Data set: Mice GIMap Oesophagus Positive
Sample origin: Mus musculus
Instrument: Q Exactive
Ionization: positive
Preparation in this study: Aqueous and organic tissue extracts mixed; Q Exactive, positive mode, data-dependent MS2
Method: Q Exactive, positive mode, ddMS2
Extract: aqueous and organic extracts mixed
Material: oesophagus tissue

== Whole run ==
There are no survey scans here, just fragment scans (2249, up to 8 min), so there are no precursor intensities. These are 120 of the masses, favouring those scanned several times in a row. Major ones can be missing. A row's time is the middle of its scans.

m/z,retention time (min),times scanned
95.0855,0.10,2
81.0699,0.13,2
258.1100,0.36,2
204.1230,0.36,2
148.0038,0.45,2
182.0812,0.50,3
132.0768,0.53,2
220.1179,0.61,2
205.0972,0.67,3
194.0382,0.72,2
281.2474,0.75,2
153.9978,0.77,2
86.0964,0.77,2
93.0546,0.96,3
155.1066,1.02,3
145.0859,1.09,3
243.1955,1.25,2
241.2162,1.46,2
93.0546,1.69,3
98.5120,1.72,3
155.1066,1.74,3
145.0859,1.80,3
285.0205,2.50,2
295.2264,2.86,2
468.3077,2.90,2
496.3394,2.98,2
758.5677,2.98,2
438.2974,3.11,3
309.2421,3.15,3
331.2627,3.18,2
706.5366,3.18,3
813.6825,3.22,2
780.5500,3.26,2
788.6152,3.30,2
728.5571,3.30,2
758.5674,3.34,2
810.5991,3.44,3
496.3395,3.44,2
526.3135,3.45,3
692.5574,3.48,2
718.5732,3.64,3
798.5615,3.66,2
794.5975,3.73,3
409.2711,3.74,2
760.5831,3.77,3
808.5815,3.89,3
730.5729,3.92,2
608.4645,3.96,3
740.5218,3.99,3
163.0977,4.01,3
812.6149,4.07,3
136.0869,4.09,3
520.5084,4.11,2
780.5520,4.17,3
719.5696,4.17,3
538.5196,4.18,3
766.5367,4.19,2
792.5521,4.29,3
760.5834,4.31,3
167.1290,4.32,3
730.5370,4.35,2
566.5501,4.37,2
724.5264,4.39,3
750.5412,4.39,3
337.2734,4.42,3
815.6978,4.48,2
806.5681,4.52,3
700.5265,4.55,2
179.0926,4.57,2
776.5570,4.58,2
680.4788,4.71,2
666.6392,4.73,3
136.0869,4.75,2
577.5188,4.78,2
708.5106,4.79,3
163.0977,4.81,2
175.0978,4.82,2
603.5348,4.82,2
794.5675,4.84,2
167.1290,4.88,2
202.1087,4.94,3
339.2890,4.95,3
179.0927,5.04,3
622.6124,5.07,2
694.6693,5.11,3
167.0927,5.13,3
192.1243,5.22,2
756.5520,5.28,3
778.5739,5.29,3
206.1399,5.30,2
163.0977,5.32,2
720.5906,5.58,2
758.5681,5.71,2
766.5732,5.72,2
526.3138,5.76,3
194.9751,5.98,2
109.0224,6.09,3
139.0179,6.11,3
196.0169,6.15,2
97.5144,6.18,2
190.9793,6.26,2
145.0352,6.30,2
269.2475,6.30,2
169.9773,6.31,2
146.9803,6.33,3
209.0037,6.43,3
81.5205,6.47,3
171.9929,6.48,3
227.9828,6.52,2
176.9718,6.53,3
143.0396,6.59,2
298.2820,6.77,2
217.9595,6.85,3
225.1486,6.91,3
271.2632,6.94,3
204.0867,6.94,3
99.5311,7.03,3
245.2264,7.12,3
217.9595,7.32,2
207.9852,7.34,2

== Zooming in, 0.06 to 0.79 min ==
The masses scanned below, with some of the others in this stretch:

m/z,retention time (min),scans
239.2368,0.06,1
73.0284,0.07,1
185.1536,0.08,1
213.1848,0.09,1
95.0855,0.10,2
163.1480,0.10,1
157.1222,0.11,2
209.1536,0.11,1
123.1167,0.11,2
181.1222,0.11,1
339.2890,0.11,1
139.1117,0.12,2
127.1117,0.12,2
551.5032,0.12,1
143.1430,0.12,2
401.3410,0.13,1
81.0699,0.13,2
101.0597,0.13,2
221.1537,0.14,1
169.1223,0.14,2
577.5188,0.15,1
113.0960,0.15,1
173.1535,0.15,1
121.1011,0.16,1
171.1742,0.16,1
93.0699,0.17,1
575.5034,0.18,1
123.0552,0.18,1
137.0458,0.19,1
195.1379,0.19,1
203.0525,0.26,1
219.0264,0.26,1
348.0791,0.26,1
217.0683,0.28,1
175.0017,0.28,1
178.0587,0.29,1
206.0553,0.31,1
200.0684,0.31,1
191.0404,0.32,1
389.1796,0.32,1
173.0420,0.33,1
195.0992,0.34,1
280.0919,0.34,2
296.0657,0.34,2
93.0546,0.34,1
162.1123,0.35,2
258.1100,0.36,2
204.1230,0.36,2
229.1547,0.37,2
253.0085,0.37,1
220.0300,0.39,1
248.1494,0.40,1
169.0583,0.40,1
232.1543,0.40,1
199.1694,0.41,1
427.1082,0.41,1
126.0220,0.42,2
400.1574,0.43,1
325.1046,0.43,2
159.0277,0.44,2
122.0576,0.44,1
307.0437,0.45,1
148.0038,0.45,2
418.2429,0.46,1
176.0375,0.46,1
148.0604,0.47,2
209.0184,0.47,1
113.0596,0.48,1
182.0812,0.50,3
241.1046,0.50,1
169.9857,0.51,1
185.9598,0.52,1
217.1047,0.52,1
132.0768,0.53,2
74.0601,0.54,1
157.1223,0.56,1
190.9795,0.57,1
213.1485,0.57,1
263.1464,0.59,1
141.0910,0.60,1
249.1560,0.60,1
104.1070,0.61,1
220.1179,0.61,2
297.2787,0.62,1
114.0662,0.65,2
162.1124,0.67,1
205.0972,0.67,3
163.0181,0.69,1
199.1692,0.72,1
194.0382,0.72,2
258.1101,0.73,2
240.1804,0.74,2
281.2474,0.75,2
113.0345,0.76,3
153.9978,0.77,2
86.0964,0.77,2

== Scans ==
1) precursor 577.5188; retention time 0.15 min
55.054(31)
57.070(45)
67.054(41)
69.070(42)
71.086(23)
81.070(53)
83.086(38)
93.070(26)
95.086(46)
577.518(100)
Ion formula probably C37H69O4+.
Peak assignments: 55.054: C4H7+ | 57.070: C4H9+ | 67.054: C5H7+ | 69.070: C5H9+ | 71.086: C5H11+ | 81.070: C6H9+ | 83.086: C6H11+ | 93.070: C7H9+ | 95.086: C7H11+ | 577.518: C37H69O4+ (precursor)

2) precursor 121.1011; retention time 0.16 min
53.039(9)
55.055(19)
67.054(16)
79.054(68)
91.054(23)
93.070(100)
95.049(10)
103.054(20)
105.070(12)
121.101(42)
The ion is C9H13+.
Peak assignments: 53.039: C4H5+ (C5H8 lost) | 55.055: C4H7+ (C5H6 lost) | 67.054: C5H7+ (C4H6 lost) | 79.054: C6H7+ (C3H6 lost) | 91.054: C7H7+ (C2H6 lost) | 93.070: C7H9+ (C2H4 lost) | 105.070: C8H9+ (CH4 lost) | 121.101: C9H13+ (precursor)

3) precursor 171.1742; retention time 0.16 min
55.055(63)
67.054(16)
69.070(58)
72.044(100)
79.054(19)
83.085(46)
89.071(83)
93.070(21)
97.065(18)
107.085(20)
C11H23O+; most likely C11H22O as [M+H]+. No structure assigned.

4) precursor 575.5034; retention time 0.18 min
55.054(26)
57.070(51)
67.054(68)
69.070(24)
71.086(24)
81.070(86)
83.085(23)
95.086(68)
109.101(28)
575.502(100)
C37H67O4+; most likely C37H68O5 as [M+H-H2O]+. No structure assigned.
Peak assignments: 55.054: C4H7+ | 57.070: C4H9+ | 67.054: C5H7+ | 69.070: C5H9+ | 71.086: C5H11+ | 81.070: C6H9+ | 83.085: C6H11+ | 95.086: C7H11+ | 109.101: C8H13+ | 575.502: C37H67O4+ (precursor)

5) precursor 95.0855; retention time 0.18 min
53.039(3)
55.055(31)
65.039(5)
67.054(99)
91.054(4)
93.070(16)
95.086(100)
The ion is C7H11+.
Peak assignments: 55.055: C4H7+ (C3H4 lost) | 65.039: C5H5+ (C2H6 lost) | 67.054: C5H7+ (C2H4 lost) | 95.086: C7H11+ (precursor)

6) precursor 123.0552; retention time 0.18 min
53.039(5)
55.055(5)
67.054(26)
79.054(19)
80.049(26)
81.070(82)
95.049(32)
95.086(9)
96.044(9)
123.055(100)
The ion is C6H7N2O+.

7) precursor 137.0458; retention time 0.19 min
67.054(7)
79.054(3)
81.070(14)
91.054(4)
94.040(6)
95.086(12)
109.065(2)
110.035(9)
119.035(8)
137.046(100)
Likely Hypoxanthine, Oc1ncnc2nc[nH]c12 (C5H4N4O, [M+H]+).

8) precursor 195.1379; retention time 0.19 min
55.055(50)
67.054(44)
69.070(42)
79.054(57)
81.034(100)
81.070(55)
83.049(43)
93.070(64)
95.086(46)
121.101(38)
The ion is best explained as C12H19O2+.
Peak assignments: 55.055: C4H7+ | 67.054: C5H7+ | 69.070: C5H9+ | 79.054: C6H7+ | 81.034: C5H5O+ | 81.070: C6H9+ | 83.049: C5H7O+ | 93.070: C7H9+ | 95.086: C7H11+ | 121.101: C9H13+ (C3H6O2 lost)

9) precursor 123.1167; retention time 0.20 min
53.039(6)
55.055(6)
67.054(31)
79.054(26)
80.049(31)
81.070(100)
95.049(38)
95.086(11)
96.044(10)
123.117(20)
The ion is C9H15+.
Peak assignments: 53.039: C4H5+ (C5H10 lost) | 55.055: C4H7+ (C5H8 lost) | 67.054: C5H7+ (C4H8 lost) | 79.054: C6H7+ (C3H8 lost) | 81.070: C6H9+ (C3H6 lost) | 95.086: C7H11+ (C2H4 lost) | 123.117: C9H15+ (precursor)

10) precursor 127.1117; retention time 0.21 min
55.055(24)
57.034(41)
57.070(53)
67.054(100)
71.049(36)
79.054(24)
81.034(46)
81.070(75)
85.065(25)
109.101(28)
C8H15O+; most likely C8H14O as [M+H]+. No structure assigned.
Peak assignments: 55.055: C4H7+ (C4H8O lost) | 57.034: C3H5O+ (C5H10 lost) | 57.070: C4H9+ (C4H6O lost) | 67.054: C5H7+ (C3H8O lost) | 71.049: C4H7O+ (C4H8 lost) | 79.054: C6H7+ | 81.070: C6H9+ (C2H6O lost) | 85.065: C5H9O+ (C3H6 lost) | 109.101: C8H13+ (H2O lost)

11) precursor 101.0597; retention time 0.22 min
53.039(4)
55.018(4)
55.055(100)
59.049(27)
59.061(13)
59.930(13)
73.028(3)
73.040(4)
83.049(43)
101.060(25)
C5H9O2+; most likely C5H8O2 as [M+H]+. No structure assigned.
Peak assignments: 55.055: C4H7+ (CH2O2 lost) | 59.049: C3H7O+ (C2H2O lost) | 83.049: C5H7O+ (H2O lost) | 101.060: C5H9O2+ (precursor)
Possible structures for C5H8O2 [M+H]+ (probability): 5-valerolactone, O=C1CCCCO1 0.47 | pent-2-enoic acid, CCC=CC(=O)O 0.09 | 4-ethyloxetan-2-one, CCC1CC(=O)O1 0.05 | not listed 0.39

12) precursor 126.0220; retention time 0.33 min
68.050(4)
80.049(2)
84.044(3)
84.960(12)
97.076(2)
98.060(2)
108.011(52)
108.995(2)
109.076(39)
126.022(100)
C2H7NO3S, seen as [M+H]+; assigned to Taurine, NCCS(=O)(=O)O.
Peak assignments: 108.011: C2H6NO2S+ (H2O lost) | 126.022: C2H8NO3S+ (precursor)
Possible structures for C2H7NO3S [M+H]+ (probability): Taurine, NCCS(=O)(=O)O 0.97 | not listed 0.03

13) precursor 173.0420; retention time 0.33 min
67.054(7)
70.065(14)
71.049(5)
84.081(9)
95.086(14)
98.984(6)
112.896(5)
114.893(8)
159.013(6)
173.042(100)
By mass alone: 71.049 C4H7O+.

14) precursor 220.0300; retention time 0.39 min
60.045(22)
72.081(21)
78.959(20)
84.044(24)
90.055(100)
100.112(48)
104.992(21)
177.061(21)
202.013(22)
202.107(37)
Unknown.

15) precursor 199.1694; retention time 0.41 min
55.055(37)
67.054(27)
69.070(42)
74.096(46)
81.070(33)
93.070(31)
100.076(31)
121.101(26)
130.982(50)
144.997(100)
The ion is C12H23O2+.
Peak assignments: 55.055: C4H7+ | 67.054: C5H7+ | 69.070: C5H9+ | 81.070: C6H9+ | 93.070: C7H9+ | 121.101: C9H13+

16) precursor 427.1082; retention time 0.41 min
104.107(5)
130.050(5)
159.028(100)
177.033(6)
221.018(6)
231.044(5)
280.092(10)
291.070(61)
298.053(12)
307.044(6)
By mass alone: 130.050 C5H8NO3+, 104.107 C5H14NO+.

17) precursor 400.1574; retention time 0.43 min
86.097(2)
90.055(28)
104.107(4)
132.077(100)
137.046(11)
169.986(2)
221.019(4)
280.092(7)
By mass alone: 137.046 C5H5N4O+, 90.055 C3H8NO2+.

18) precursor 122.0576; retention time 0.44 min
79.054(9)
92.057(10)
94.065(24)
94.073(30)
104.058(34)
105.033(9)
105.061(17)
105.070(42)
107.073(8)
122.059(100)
Unknown.

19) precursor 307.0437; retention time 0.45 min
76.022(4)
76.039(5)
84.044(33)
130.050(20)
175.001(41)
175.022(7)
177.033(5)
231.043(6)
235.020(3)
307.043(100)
Tentative formulas, best first: C8H12N4O7P+, score 0.48. Precursor loses C5H8O4 to 175.001. By mass alone: 130.050 C5H8NO3+, 84.044 C4H6NO+, 76.039 C2H6NO2+. Commonly read as 84.044 (glutamate or glutamine fragment), though other structures fit.

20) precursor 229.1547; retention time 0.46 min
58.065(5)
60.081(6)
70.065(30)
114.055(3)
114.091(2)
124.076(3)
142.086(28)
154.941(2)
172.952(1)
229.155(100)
Tentatively Tmap, CC(C(=O)N1CCCC1C(=O)[O-])[N+](C)(C)C (C11H21N2O3, [M]+).
Peak assignments: 58.065: C3H8N+ | 60.081: C3H10N+ | 70.065: C4H8N+ | 114.055: C5H8NO2+ | 114.091: C6H12NO+ | 124.076: C7H10NO+ | 142.086: C7H12NO2+ (C4H9NO lost) | 229.155: C11H21N2O3+ (precursor)
Possible structures for C11H20N2O3 [M]+ (probability): Tmap, CC(C(=O)N1CCCC1C(=O)[O-])[N+](C)(C)C 0.70 | not listed 0.30

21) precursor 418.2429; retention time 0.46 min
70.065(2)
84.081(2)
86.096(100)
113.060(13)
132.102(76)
Ion formula probably C20H36NO8+.
Peak assignments: 86.096: C5H12N+ | 113.060: C6H9O2+ | 132.102: C6H14NO2+

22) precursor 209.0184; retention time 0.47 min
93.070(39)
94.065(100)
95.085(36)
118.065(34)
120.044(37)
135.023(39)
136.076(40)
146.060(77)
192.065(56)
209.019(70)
Not annotated.

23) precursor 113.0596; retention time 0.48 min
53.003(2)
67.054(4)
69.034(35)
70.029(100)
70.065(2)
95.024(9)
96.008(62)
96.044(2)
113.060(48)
C6H9O2+; most likely C6H8O2 as [M+H]+. No structure assigned.

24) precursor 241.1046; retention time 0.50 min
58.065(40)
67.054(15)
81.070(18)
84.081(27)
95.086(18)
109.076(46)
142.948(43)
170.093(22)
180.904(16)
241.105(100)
By mass alone: 170.093 C7H12N3O2+, 109.076 C6H9N2+, 95.086 C7H11+, 84.081 C5H10N+, 81.070 C6H9+, 67.054 C5H7+, 58.065 C3H8N+. Commonly read as 84.081 (lysine or pipecolate immonium), though other structures fit.

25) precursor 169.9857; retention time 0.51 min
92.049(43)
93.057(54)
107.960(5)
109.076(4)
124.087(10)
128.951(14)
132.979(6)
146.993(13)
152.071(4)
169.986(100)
Not annotated.

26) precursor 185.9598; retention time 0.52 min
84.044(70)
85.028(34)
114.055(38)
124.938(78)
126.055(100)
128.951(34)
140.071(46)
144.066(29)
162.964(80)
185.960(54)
No confident match or formula.

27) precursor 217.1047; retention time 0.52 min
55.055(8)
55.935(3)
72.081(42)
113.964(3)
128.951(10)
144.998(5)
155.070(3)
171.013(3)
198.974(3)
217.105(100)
Ion formula probably C8H18NaO5+. A better scan would help confirm this.

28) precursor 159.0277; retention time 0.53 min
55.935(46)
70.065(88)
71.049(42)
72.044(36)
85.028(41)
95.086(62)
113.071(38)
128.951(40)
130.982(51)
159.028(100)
Precursor loses C2H2O3 to 85.028. By mass alone: 85.028 C4H5O2+, 71.049 C4H7O+.

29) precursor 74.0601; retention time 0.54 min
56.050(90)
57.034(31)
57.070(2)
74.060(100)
C3H8NO+; most likely C3H7NO as [M+H]+. No structure assigned.
Peak assignments: 56.050: C3H6N+ (H2O lost) | 57.034: C3H5O+ (NH3 lost) | 74.060: C3H8NO+ (precursor)
Possible structures for C3H7NO [M+H]+ (probability): Aminoacetone, CC(=O)CN 0.32 | not listed 0.68

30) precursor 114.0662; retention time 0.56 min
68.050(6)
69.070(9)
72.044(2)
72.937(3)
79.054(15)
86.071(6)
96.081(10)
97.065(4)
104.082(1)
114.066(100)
The ion is C4H8N3O+.

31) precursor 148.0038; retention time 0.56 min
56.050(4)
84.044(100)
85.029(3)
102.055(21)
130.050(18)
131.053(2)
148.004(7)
This mass peaks at the same time as that of scan 12, and together they fit one molecule, C2H7NO3S, as [M+H]+ there and [M+Na]+ here. That would make the ion C2H7NNaO3S+.

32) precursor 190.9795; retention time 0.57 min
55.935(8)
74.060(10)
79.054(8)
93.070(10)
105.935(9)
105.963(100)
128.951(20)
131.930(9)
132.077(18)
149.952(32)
Reads as inorganic or metal-containing ion. A better scan would help confirm this.

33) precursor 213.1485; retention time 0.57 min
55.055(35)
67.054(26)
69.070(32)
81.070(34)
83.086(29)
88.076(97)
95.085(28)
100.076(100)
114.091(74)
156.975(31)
By mass alone: 95.085 C7H11+, 83.086 C6H11+, 81.070 C6H9+, 69.070 C5H9+, 67.054 C5H7+, 55.055 C4H7+.

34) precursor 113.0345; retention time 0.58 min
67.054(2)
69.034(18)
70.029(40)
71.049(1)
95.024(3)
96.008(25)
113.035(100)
Tentatively Uracil, O=c1cc[nH]c(=O)[nH]1 (C4H4N2O2, [M+H]+).
Peak assignments: 70.029: C3H4NO+ (HNCO lost) | 95.024: C4H3N2O+ (H2O lost) | 96.008: C4H2NO2+ (NH3 lost) | 113.035: C4H5N2O2+ (precursor)
Possible structures for C4H4N2O2 [M+H]+ (probability): Uracil, O=c1cc[nH]c(=O)[nH]1 0.58 | not listed 0.42

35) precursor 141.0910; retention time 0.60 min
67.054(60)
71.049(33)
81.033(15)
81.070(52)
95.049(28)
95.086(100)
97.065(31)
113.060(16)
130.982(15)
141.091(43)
Precursor loses C2H4 to 113.060, CH2O2 to 95.086, C2H6O to 95.049, C2H4O2 to 81.070. By mass alone: 113.060 C6H9O2+, 97.065 C6H9O+, 95.086 C7H11+, 95.049 C6H7O+, 81.070 C6H9+, 81.033 C5H5O+, 71.049 C4H7O+, 67.054 C5H7+.

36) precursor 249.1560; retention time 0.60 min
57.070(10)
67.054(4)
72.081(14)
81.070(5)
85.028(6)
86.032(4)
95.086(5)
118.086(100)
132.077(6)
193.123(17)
Tentative formulas, best first: C9H21N4O4+, score 0.13. By mass alone: 118.086 C5H12NO2+, 95.086 C7H11+, 85.028 C4H5O2+, 72.081 C4H10N+, 57.070 C4H9+.

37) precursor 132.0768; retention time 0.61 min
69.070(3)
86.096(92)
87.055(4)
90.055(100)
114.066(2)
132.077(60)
Likely Creatine, CN(CC(=O)O)C(=N)N (C4H9N3O2, [M+H]+).
Peak assignments: 90.055: C3H8NO2+ (CH2N2 lost) | 132.077: C4H10N3O2+ (precursor)
Possible structures for C4H9N3O2 [M+H]+ (probability): Creatine, CN(CC(=O)O)C(=N)N 0.87 | not listed 0.13

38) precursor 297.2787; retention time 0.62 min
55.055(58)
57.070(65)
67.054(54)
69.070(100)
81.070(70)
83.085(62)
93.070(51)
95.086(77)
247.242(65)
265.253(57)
Tentatively the lipid FA 18:1 methyl ester (C19H36O2, [M+H]+).
Peak assignments: 55.055: C4H7+ | 57.070: C4H9+ | 67.054: C5H7+ | 69.070: C5H9+ | 81.070: C6H9+ | 83.085: C6H11+ | 93.070: C7H9+ | 95.086: C7H11+ | 247.242: C18H31+ | 265.253: C18H33O+ (CH4O lost)

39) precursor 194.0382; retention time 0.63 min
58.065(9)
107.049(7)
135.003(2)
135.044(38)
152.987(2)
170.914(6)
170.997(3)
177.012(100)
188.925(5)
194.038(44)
Probably not a sample metabolite as such: iron adduct ion, FeC9H14O+.

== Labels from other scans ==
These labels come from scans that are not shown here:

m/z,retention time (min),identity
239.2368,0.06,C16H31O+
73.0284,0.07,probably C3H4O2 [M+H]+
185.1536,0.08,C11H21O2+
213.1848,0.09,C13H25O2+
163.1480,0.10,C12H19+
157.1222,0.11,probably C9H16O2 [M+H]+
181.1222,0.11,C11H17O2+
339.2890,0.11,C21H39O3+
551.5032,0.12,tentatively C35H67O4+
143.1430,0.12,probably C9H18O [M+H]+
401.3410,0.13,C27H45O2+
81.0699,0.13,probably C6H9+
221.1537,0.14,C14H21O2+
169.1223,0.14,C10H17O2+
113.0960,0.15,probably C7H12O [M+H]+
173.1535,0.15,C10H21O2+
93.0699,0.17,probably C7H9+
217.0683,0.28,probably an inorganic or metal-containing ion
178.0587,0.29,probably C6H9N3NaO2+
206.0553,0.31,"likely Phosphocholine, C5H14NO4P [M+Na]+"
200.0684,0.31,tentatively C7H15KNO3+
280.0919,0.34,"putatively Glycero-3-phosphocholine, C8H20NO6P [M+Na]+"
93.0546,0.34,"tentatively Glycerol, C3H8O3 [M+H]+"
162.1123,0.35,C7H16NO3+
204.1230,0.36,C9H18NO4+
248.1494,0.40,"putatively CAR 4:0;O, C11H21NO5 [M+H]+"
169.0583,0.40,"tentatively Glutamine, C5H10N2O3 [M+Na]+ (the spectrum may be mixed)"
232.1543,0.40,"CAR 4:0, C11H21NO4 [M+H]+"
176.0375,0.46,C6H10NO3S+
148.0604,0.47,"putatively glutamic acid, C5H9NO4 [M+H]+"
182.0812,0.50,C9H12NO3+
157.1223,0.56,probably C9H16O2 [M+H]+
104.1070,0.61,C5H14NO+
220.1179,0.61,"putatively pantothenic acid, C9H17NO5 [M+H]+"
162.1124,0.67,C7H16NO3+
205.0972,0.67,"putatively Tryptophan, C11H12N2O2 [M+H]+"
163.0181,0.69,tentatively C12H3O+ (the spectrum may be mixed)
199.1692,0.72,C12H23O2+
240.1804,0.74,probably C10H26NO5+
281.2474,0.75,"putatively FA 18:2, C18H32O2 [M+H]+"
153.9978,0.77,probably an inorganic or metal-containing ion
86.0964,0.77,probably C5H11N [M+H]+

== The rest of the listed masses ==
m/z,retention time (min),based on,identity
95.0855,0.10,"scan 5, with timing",probably [M+H-H2O]+ of the molecule that gives 113.0960 (C7H12O)
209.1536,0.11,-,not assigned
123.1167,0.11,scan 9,C9H15+
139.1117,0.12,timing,probably [M+H-H2O]+ of the molecule that gives 157.1222 (C9H16O2)
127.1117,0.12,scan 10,probably C8H14O [M+H]+
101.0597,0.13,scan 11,probably C5H8O2 [M+H]+
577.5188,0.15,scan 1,tentatively C37H69O4+
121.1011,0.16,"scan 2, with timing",probably [M+H-2H2O]+ of the molecule that gives 157.1222 (C9H16O2)
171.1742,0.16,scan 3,probably C11H22O [M+H]+
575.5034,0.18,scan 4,probably C37H68O5 [M+H-H2O]+
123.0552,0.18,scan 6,probably C6H7N2O+
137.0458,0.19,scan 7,"likely Hypoxanthine, C5H4N4O [M+H]+"
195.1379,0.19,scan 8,C12H19O2+
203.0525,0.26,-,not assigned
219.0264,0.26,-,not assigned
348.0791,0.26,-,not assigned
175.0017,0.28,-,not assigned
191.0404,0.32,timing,probably [M+2Na-H]+ of the molecule that gives 169.0583 (tentatively Glutamine)
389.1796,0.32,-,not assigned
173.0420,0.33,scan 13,not assigned
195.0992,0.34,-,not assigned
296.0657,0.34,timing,probably [M+K]+ of the molecule that gives 280.0919 (putatively Glycero-3-phosphocholine)
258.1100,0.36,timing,probably [M+H]+ of the molecule that gives 280.0919 (putatively Glycero-3-phosphocholine)
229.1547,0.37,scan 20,"tentatively Tmap, C11H21N2O3 [M]+"
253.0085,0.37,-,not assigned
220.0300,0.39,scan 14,not assigned
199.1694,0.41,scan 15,C12H23O2+
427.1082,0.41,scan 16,not assigned
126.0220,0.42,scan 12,"Taurine, C2H7NO3S [M+H]+"
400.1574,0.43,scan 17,not assigned
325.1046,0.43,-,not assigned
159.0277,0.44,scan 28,not assigned
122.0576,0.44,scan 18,not assigned
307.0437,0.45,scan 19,not assigned
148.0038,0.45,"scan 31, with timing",probably [M+Na]+ of the molecule that gives 126.0220 (Taurine)
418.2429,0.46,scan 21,tentatively C20H36NO8+
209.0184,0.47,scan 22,not assigned
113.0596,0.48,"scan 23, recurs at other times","probably C6H8O2 [M+H]+ (perhaps background, or a peak's tail)"
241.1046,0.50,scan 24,not assigned
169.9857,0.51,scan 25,not assigned
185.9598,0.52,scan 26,not assigned
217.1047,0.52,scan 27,tentatively C8H18NaO5+
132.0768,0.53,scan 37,"likely Creatine, C4H9N3O2 [M+H]+"
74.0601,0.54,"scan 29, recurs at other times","probably C3H7NO [M+H]+ (perhaps background, or a peak's tail)"
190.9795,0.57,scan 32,probably an inorganic or metal-containing ion
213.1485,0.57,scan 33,not assigned
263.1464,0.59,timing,probably [2M+H]+ of the molecule that gives 132.0768 (likely Creatine)
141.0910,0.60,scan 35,not assigned
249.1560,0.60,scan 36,not assigned
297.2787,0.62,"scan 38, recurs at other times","tentatively FA 18:1 methyl ester, C19H36O2 [M+H]+ (perhaps background, or a peak's tail)"
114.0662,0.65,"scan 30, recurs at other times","probably C4H8N3O+ (perhaps background, or a peak's tail)"
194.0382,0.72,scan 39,probably an iron adduct ion
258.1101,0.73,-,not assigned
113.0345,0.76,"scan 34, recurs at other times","tentatively Uracil, C4H4N2O2 [M+H]+ (perhaps background, or a peak's tail)"

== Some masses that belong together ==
- At 0.11 min, 3 masses probably come from one molecule, C9H16O2: 157.1222 [M+H]+, 139.1117 [M+H-H2O]+ and 121.1011 [M+H-2H2O]+.
- At 0.15 min, 2 masses probably come from one molecule, C7H12O: 113.0960 [M+H]+ and 95.0855 [M+H-H2O]+.
- At 0.34 min, 3 masses probably come from one molecule, putatively Glycero-3-phosphocholine (C8H20NO6P): 280.0919 [M+Na]+, 258.1100 [M+H]+ and 296.0657 [M+K]+.
- At 0.40 min, 2 masses probably come from one molecule, tentatively Glutamine (C5H10N2O3): 169.0583 [M+Na]+ and 191.0404 [M+2Na-H]+.
- At 0.42 min, 2 masses probably come from one molecule, Taurine (C2H7NO3S): 126.0220 [M+H]+ and 148.0038 [M+Na]+.
- At 0.53 min, 2 masses probably come from one molecule, likely Creatine (C4H9N3O2): 132.0768 [M+H]+ and 263.1464 [2M+H]+.